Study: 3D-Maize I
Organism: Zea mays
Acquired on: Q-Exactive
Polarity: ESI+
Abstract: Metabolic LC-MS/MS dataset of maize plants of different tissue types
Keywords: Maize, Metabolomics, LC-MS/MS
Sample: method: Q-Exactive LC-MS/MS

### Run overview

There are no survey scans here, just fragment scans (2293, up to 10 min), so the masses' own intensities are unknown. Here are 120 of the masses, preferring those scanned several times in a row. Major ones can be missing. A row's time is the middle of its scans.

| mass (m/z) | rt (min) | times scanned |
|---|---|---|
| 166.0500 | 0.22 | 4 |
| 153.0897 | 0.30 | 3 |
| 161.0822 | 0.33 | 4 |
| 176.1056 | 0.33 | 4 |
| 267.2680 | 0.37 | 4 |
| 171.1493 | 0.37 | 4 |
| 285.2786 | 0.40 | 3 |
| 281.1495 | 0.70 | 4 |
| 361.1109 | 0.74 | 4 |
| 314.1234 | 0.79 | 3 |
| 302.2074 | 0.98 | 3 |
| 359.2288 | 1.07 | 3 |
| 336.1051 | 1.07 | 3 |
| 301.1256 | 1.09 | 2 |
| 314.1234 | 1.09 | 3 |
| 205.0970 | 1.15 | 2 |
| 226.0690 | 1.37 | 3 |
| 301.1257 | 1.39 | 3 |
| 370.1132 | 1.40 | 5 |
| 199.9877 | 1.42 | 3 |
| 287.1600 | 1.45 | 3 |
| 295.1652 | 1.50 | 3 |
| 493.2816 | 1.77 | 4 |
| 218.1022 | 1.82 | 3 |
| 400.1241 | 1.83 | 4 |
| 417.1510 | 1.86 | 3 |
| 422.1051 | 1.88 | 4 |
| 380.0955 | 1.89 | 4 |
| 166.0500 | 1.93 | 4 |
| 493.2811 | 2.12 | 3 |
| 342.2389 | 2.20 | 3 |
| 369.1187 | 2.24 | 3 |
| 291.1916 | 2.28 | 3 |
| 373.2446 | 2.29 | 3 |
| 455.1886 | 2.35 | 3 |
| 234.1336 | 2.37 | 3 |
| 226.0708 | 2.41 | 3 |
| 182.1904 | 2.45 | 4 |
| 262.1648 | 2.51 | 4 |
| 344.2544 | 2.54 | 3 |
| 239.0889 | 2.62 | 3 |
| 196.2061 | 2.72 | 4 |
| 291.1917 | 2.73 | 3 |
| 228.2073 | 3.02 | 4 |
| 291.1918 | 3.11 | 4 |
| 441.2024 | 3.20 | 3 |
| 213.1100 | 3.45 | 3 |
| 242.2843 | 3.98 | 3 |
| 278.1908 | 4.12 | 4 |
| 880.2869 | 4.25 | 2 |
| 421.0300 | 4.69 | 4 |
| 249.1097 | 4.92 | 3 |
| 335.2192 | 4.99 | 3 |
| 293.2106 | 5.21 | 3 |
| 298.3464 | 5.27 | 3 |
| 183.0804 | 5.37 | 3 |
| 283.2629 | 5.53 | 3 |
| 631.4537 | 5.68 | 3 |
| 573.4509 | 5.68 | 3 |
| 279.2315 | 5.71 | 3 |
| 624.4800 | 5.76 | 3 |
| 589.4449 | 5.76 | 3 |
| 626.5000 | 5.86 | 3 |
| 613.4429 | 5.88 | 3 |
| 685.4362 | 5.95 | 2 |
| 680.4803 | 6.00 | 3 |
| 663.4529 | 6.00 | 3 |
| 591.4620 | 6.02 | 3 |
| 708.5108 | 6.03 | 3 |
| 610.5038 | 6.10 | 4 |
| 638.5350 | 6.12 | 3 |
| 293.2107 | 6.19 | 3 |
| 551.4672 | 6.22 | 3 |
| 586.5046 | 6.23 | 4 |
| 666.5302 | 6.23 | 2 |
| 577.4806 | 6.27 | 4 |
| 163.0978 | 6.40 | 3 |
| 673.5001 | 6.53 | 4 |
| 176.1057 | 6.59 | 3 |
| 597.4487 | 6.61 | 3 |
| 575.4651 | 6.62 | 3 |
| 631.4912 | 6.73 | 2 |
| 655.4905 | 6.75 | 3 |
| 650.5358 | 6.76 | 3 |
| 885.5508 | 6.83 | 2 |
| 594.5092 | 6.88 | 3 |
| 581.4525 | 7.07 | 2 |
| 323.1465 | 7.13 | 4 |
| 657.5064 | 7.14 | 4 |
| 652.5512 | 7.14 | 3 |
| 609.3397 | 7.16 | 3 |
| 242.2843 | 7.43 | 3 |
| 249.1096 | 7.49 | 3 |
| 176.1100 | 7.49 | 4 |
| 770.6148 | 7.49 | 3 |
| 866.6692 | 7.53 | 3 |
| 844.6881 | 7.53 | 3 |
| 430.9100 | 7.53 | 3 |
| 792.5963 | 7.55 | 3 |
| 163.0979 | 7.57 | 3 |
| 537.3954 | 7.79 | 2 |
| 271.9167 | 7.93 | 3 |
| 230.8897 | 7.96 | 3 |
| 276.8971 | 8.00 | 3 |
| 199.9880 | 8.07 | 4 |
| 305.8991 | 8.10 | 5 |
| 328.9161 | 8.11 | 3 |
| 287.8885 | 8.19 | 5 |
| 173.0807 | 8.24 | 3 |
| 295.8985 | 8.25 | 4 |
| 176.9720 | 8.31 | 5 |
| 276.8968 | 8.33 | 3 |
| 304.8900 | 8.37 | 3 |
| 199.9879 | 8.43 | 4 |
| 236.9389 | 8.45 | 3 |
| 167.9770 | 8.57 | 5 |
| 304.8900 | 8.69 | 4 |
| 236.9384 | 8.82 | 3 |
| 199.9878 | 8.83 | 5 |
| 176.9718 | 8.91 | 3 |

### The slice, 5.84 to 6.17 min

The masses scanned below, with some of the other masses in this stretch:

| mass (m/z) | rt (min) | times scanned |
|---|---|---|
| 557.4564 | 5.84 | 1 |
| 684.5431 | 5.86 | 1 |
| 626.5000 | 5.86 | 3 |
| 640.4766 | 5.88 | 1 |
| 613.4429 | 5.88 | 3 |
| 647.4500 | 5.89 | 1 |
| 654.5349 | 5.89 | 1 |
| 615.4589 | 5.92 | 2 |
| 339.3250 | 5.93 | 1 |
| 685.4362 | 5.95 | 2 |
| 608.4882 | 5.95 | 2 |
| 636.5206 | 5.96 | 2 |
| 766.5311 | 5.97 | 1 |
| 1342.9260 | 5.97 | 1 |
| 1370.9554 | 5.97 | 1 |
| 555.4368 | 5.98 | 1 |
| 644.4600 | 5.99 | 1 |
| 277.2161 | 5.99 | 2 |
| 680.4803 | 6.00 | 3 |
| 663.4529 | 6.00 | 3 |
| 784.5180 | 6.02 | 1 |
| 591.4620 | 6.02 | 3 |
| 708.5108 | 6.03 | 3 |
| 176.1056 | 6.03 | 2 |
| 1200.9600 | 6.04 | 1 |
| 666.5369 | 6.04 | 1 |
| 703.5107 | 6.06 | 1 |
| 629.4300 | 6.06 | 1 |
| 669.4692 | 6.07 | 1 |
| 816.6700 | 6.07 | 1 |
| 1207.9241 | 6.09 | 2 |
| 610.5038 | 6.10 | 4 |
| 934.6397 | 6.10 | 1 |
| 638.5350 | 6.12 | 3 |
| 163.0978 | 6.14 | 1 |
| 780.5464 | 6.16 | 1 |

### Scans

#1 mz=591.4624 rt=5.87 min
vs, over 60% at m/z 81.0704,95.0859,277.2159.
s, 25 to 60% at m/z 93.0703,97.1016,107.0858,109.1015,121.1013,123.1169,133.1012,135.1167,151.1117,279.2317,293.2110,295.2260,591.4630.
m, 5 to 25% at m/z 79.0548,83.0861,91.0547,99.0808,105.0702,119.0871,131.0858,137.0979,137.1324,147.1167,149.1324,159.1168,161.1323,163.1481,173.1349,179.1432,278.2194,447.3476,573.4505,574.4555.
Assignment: Best ion formula, uncertain: C36H63O6+. (p = 0.56).
Chance of each structure for C36H62O6 [M+H]+:
- CCCCCC1OC1CC=CCCCCCCCC(=O)OOC(=O)CCCCCCCC=CCC1OC1CCCCC (in silico), p=0.06
- CCCCC=CCCC=CCCCCCCCC(=O)OOOOC(=O)CCCCCCCC=CCCC=CCCCC, p=0.05
- none of these, p=0.89
Fragment ions:
- 79.0548 C6H7+
- 81.0704 C6H9+
- 83.0861 C6H11+
- 91.0547 C7H7+
- 93.0703 C7H9+
- 95.0859 C7H11+
- 97.1016 C7H13+
- 99.0808 C6H11O+
- 105.0702 C8H9+
- 107.0858 C8H11+
- 109.1015 C8H13+
- 121.1013 C9H13+
- 123.1169 C9H15+
- 131.0858 C10H11+
- 133.1012 C10H13+
- 135.1167 C10H15+
- 137.1324 C10H17+
- 147.1167 C11H15+
- 149.1324 C11H17+
- 151.1117 C10H15O+
- 159.1168 C12H15+
- 161.1323 C12H17+
- 163.1481 C12H19+
- 179.1432 C12H19O+
- 277.2159 C18H29O2+
- 279.2317 C18H31O2+
- 293.2110 C18H29O3+
- 447.3476 C28H47O4+
- 591.4630 C36H63O6+ (precursor)

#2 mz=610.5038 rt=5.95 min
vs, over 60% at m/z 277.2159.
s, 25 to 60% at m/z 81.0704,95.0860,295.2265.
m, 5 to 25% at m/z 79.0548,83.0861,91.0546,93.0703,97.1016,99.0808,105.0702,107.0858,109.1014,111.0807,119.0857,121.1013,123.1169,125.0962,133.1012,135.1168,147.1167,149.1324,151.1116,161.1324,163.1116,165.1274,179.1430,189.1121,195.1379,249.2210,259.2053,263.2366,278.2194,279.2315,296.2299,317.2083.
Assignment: Ion C36H68NO6+, likely [M+NH4]+ of C36H64O6; structure open. (p = 0.75).
Fragment ions:
- 79.0548 C6H7+
- 81.0704 C6H9+
- 83.0861 C6H11+
- 91.0546 C7H7+
- 93.0703 C7H9+
- 95.0860 C7H11+
- 97.1016 C7H13+
- 99.0808 C6H11O+
- 105.0702 C8H9+
- 107.0858 C8H11+
- 109.1014 C8H13+
- 111.0807 C7H11O+
- 119.0857 C9H11+
- 121.1013 C9H13+
- 123.1169 C9H15+
- 125.0962 C8H13O+
- 133.1012 C10H13+
- 135.1168 C10H15+
- 147.1167 C11H15+
- 149.1324 C11H17+
- 151.1116 C10H15O+
- 161.1324 C12H17+
- 163.1116 C11H15O+
- 165.1274 C11H17O+
- 179.1430 C12H19O+
- 189.1121 C9H17O4+
- 195.1379 C12H19O2+
- 249.2210 C17H29O+
- 277.2159 C18H29O2+
- 295.2265 C18H31O3+

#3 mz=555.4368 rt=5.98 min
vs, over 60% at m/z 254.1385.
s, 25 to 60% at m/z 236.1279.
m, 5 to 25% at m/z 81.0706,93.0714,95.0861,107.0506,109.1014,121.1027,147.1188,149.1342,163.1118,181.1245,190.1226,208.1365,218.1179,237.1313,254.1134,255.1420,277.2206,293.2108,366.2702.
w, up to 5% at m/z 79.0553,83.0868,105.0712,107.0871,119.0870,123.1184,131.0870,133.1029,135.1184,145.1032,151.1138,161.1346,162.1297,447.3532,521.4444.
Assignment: Best ion formula, uncertain: C31H59N2O6+. (p = 0.57).
Fragment ions:
- 81.0706 C6H9+
- 95.0861 C7H11+
- 109.1014 C8H13+
- 163.1118 C11H15O+
- 190.1226 C12H16NO+
- 218.1179 C13H16NO2+
- 236.1279 C13H18NO3+
- 254.1385 C13H20NO4+
- 293.2108 C18H29O3+

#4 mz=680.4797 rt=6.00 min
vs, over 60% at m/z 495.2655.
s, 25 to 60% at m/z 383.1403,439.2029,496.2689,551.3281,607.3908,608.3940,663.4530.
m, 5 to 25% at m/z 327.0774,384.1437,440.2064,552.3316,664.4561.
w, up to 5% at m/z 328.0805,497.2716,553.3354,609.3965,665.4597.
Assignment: [M+NH4]+ of C42H63O4P, probably Tris(2,4-di-tert-butylphenyl)phosphate, CC(C)(C)c1ccc(OP(=O)(Oc2ccc(C(C)(C)C)cc2C(C)(C)C)Oc2ccc(C(C)(C)C)cc2C(C)(C)C)c(C(C)(C)C)c1. (p = 0.86). Likely class: Organic phosphoric acids and derivatives.
Chance of each structure for C42H63O4P [M+NH4]+:
- Tris(2,4-di-tert-butylphenyl)phosphate, CC(C)(C)c1ccc(OP(=O)(Oc2ccc(C(C)(C)C)cc2C(C)(C)C)Oc2ccc(C(C)(C)C)cc2C(C)(C)C)c(C(C)(C)C)c1, p=0.86
- none of these, p=0.14
Fragment ions:
- 383.1403 C22H24O4P+
- 439.2029 C26H32O4P+
- 495.2655 C30H40O4P+
- 551.3281 C34H48O4P+
- 607.3908 C38H56O4P+ loss of C4H11N
- 663.4530 C42H64O4P+ loss of NH3

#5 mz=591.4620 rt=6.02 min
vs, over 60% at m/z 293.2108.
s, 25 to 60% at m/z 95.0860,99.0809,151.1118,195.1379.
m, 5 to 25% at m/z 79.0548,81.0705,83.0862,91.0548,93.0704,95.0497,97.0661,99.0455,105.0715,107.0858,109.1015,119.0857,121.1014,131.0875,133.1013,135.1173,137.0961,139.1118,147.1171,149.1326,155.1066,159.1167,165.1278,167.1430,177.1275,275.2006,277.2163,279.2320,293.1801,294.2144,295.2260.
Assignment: Best ion formula, uncertain: C36H63O6+. (p = 0.56).
Fragment ions:
- 79.0548 C6H7+
- 81.0705 C6H9+
- 83.0862 C6H11+
- 91.0548 C7H7+
- 93.0704 C7H9+
- 95.0497 C6H7O+
- 95.0860 C7H11+
- 99.0809 C6H11O+
- 107.0858 C8H11+
- 109.1015 C8H13+
- 119.0857 C9H11+
- 121.1014 C9H13+
- 133.1013 C10H13+
- 135.1173 C10H15+
- 137.0961 C9H13O+
- 139.1118 C9H15O+
- 147.1171 C11H15+
- 149.1326 C11H17+
- 151.1118 C10H15O+
- 155.1066 C9H15O2+
- 159.1167 C12H15+
- 165.1278 C11H17O+
- 167.1430 C11H19O+
- 177.1275 C12H17O+
- 195.1379 C12H19O2+
- 275.2006 C18H27O2+
- 277.2163 C18H29O2+
- 279.2320 C18H31O2+

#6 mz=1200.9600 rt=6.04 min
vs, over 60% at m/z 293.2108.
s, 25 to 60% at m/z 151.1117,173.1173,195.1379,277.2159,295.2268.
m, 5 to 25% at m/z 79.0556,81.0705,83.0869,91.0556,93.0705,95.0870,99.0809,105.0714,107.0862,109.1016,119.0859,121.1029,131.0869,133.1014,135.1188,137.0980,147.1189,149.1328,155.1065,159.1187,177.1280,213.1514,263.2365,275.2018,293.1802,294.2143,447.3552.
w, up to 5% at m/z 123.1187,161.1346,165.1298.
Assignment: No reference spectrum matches. Formula: undetermined. Small ions: 149.1328 C11H17+, 133.1014 C10H13+, 119.0859 C9H11+, 109.1016 C8H13+, 107.0862 C8H11+, 99.0809 C6H11O+, 93.0705 C7H9+, 81.0705 C6H9+.

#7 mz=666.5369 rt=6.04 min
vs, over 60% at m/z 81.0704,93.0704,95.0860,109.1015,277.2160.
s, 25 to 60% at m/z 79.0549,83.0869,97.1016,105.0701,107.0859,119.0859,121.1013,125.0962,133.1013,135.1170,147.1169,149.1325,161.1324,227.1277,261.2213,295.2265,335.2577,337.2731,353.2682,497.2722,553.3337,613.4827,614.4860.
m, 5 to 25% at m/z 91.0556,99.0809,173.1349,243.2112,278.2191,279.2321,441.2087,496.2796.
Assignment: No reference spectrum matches. Formula: undetermined. Small ions: 161.1324 C12H17+, 149.1325 C11H17+, 147.1169 C11H15+, 135.1170 C10H15+, 133.1013 C10H13+, 125.0962 C8H13O+, 121.1013 C9H13+, 119.0859 C9H11+, 109.1015 C8H13+, 107.0859 C8H11+, 105.0701 C8H9+, 99.0809 C6H11O+, 97.1016 C7H13+, 95.0860 C7H11+, 93.0704 C7H9+, 81.0704 C6H9+, 79.0549 C6H7+.

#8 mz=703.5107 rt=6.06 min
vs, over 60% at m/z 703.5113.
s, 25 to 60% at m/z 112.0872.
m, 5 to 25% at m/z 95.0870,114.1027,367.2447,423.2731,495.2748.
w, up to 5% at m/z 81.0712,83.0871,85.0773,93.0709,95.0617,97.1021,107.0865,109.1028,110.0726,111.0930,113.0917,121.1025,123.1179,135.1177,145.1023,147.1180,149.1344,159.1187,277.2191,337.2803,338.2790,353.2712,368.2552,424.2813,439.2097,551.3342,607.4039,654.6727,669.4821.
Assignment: Best ion formula, uncertain: C40H72NaO8+. Another ion of the same compound would help confirm this.

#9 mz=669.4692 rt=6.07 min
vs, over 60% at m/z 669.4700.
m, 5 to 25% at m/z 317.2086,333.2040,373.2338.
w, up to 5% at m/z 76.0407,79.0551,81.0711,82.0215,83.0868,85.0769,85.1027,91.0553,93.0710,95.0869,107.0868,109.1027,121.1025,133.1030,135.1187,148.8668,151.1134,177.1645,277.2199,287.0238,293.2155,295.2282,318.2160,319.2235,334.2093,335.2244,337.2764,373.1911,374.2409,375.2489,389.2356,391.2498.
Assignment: Best ion formula, uncertain: C39H66NaO7+. Another ion of the same compound would help confirm this.

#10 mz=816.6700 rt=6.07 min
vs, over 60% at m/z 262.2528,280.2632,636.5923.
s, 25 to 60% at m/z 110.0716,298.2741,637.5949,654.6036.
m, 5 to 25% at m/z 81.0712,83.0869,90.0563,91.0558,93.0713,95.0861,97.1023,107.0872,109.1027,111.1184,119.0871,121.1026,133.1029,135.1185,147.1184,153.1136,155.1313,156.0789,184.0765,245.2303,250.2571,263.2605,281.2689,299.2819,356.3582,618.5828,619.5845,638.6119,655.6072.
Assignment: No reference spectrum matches. Formula: undetermined. Small ions: 153.1136 C7H13N4+, 110.0716 C5H8N3+, 95.0861 C7H11+. Possible markers: 110.0716 (histidine immonium).

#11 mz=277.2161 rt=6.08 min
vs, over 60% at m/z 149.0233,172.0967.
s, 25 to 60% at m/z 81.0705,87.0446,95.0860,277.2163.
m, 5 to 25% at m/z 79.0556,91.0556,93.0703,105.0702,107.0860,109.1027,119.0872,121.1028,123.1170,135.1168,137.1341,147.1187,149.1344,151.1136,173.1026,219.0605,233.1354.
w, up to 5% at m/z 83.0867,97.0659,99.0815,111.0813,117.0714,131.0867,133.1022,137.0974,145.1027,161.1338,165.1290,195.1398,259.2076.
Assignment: Ion formula C18H29O2+; adduct and structure open. A better scan would help confirm this. Some main peaks are unassigned, so the spectrum may be mixed.

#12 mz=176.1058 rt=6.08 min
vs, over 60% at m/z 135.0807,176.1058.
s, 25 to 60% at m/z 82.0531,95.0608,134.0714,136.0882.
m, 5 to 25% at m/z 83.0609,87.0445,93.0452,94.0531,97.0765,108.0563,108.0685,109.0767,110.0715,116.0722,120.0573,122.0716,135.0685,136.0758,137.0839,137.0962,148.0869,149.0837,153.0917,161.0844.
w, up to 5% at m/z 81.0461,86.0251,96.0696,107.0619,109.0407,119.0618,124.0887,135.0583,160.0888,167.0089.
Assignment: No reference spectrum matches. Formula: undetermined. Small ions: 148.0869 C8H10N3+, 137.0962 C9H13O+, 136.0758 C8H10NO+, 135.0807 C9H11O+, 134.0714 C7H8N3+, 122.0716 C6H8N3+, 110.0715 C5H8N3+, 109.0767 C6H9N2+, 108.0563 C5H6N3+.

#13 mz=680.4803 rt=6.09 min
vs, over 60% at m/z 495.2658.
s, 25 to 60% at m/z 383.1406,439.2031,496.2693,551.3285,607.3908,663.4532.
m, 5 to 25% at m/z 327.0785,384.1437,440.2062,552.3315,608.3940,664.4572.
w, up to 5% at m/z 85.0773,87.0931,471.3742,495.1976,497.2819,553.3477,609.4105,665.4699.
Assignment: [M+NH4]+ of C42H63O4P, probably Tris(2,4-di-tert-butylphenyl)phosphate, CC(C)(C)c1ccc(OP(=O)(Oc2ccc(C(C)(C)C)cc2C(C)(C)C)Oc2ccc(C(C)(C)C)cc2C(C)(C)C)c(C(C)(C)C)c1. (p = 0.85). Likely class: Organic phosphoric acids and derivatives.
Chance of each structure for C42H63O4P [M+NH4]+:
- Tris(2,4-di-tert-butylphenyl)phosphate, CC(C)(C)c1ccc(OP(=O)(Oc2ccc(C(C)(C)C)cc2C(C)(C)C)Oc2ccc(C(C)(C)C)cc2C(C)(C)C)c(C(C)(C)C)c1, p=0.85
- none of these, p=0.15
Fragment ions:
- 327.0785 C18H16O4P+
- 383.1406 C22H24O4P+
- 439.2031 C26H32O4P+
- 495.2658 C30H40O4P+
- 497.2819 C30H42O4P+
- 551.3285 C34H48O4P+
- 607.3908 C38H56O4P+ loss of C4H11N
- 663.4532 C42H64O4P+ loss of NH3

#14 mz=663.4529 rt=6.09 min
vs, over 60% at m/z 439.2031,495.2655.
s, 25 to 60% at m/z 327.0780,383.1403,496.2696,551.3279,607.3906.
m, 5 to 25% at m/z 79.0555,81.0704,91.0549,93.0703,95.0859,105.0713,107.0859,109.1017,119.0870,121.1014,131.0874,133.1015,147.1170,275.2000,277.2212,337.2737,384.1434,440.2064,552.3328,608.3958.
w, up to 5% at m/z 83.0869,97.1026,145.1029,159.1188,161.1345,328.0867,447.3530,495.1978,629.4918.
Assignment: Comes out with scan 4, and together they fit one molecule, C42H63O4P, as [M+NH4]+ there and [M+H]+ here. [M+H]+ of C42H63O4P, probably Tris(2,4-di-tert-butylphenyl)phosphate, CC(C)(C)c1ccc(OP(=O)(Oc2ccc(C(C)(C)C)cc2C(C)(C)C)Oc2ccc(C(C)(C)C)cc2C(C)(C)C)c(C(C)(C)C)c1. (p = 0.79). Likely class: Organic phosphoric acids and derivatives.
Chance of each structure for C42H63O4P [M+H]+:
- Tris(2,4-di-tert-butylphenyl)phosphate, CC(C)(C)c1ccc(OP(=O)(Oc2ccc(C(C)(C)C)cc2C(C)(C)C)Oc2ccc(C(C)(C)C)cc2C(C)(C)C)c(C(C)(C)C)c1, p=0.79
- none of these, p=0.21
Fragment ions:
- 81.0704 C6H9+
- 91.0549 C7H7+
- 93.0703 C7H9+
- 95.0859 C7H11+
- 107.0859 C8H11+
- 109.1017 C8H13+
- 121.1014 C9H13+
- 133.1015 C10H13+
- 147.1170 C11H15+
- 327.0780 C18H16O4P+
- 383.1403 C22H24O4P+
- 439.2031 C26H32O4P+
- 495.2655 C30H40O4P+
- 551.3279 C34H48O4P+
- 607.3906 C38H56O4P+ loss of C4H8

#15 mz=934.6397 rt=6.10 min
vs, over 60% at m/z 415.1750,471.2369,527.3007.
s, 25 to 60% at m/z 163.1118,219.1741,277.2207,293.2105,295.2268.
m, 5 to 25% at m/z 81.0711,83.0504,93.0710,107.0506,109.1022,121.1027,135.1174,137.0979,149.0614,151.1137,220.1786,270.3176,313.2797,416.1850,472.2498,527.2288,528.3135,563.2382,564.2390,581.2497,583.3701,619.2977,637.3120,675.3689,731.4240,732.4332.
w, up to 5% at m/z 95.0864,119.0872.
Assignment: Best ion formula, uncertain: C56H88NO10+. A better scan would help confirm this. (p = 0.77).
Fragment ions:
- 93.0710 C7H9+
- 95.0864 C7H11+
- 109.1022 C8H13+
- 135.1174 C10H15+
- 163.1118 C11H15O+
- 219.1741 C15H23O+
- 295.2268 C18H31O3+
- 415.1750 C23H27O7+
- 416.1850 C23H28O7+•
- 472.2498 C30H34NO4+
- 527.2288 C29H35O9+
- 527.3007 C31H43O7+
- 528.3135 C34H42NO4+

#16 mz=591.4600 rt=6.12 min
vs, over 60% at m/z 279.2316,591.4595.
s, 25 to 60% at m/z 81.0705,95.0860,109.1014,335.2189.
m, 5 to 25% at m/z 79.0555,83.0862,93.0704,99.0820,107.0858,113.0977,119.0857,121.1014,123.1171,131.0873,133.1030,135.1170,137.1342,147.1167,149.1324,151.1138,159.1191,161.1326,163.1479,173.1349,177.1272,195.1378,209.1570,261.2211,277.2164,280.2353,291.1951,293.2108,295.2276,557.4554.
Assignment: Best ion formula, uncertain: C34H64NaO6+. (p = 0.56).
Fragment ions:
- 81.0705 C6H9+
- 83.0862 C6H11+
- 93.0704 C7H9+
- 95.0860 C7H11+
- 107.0858 C8H11+
- 109.1014 C8H13+
- 119.0857 C9H11+
- 121.1014 C9H13+
- 123.1171 C9H15+
- 135.1170 C10H15+
- 147.1167 C11H15+
- 149.1324 C11H17+
- 161.1326 C12H17+
- 163.1479 C12H19+
- 177.1272 C12H17O+
- 195.1378 C12H19O2+
- 261.2211 C18H29O+
- 277.2164 C18H29O2+
- 279.2316 C18H31O2+
- 293.2108 C18H29O3+
- 295.2276 C18H31O3+
- 591.4595 C34H64NaO6+ (precursor)

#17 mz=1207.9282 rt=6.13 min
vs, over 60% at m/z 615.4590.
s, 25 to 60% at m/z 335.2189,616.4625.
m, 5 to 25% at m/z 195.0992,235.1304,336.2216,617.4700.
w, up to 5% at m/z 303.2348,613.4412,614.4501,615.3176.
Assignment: Ion formula C72H128NaO12+; adduct and structure open. Another ion of the same compound would help confirm this. Some main peaks are unassigned, so the spectrum may be mixed.

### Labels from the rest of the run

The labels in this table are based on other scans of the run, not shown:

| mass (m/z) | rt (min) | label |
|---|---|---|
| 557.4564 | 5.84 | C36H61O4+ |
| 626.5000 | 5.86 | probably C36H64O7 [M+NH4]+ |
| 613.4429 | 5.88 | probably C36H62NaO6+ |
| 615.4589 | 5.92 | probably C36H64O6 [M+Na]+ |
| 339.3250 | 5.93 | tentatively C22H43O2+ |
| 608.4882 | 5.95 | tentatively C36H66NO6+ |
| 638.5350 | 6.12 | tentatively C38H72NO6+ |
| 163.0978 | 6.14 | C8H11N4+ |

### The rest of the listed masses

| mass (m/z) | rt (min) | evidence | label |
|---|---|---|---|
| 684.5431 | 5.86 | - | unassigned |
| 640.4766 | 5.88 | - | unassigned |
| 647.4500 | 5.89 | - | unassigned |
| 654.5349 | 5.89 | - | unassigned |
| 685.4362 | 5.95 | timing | probably [M+Na]+ of the molecule that gives 663.4529 (likely Tris(2,4-di-tert-butylphenyl)phosphate), usually a lab contaminant |
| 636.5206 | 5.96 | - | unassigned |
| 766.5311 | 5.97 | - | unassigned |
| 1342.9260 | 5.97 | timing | probably [2M+NH4]+ of the molecule that gives 663.4529 (likely Tris(2,4-di-tert-butylphenyl)phosphate), usually a lab contaminant |
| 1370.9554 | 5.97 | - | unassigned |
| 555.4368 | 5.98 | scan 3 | tentatively C31H59N2O6+ |
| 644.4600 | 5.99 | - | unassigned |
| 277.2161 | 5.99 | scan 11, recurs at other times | probably C18H29O2+ (the spectrum may be mixed) (perhaps background, or a peak's tail) |
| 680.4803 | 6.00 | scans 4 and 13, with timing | probably [M+NH4]+ of the molecule that gives 663.4529 (likely Tris(2,4-di-tert-butylphenyl)phosphate), usually a lab contaminant |
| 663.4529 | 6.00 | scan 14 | likely Tris(2,4-di-tert-butylphenyl)phosphate, C42H63O4P [M+H]+, usually a lab contaminant |
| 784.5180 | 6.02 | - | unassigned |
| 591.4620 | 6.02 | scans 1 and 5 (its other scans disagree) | tentatively C36H63O6+ |
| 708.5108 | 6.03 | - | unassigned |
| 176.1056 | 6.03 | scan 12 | unassigned |
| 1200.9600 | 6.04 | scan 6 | unassigned |
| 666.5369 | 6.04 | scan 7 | unassigned |
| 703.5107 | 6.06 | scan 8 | tentatively C40H72NaO8+ |
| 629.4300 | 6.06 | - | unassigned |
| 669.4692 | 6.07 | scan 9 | tentatively C39H66NaO7+ |
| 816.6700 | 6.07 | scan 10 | unassigned |
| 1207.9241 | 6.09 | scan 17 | probably C72H128NaO12+ (the spectrum may be mixed) |
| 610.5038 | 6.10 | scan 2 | probably C36H64O6 [M+NH4]+ |
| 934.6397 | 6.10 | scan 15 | tentatively C56H88NO10+ |
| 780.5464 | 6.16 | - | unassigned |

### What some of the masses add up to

- At 6.00 min, 4 masses probably come from one molecule, likely Tris(2,4-di-tert-butylphenyl)phosphate (C42H63O4P), usually a lab contaminant: 663.4529 [M+H]+, 685.4362 [M+Na]+, 680.4803 [M+NH4]+ and 1342.9260 [2M+NH4]+.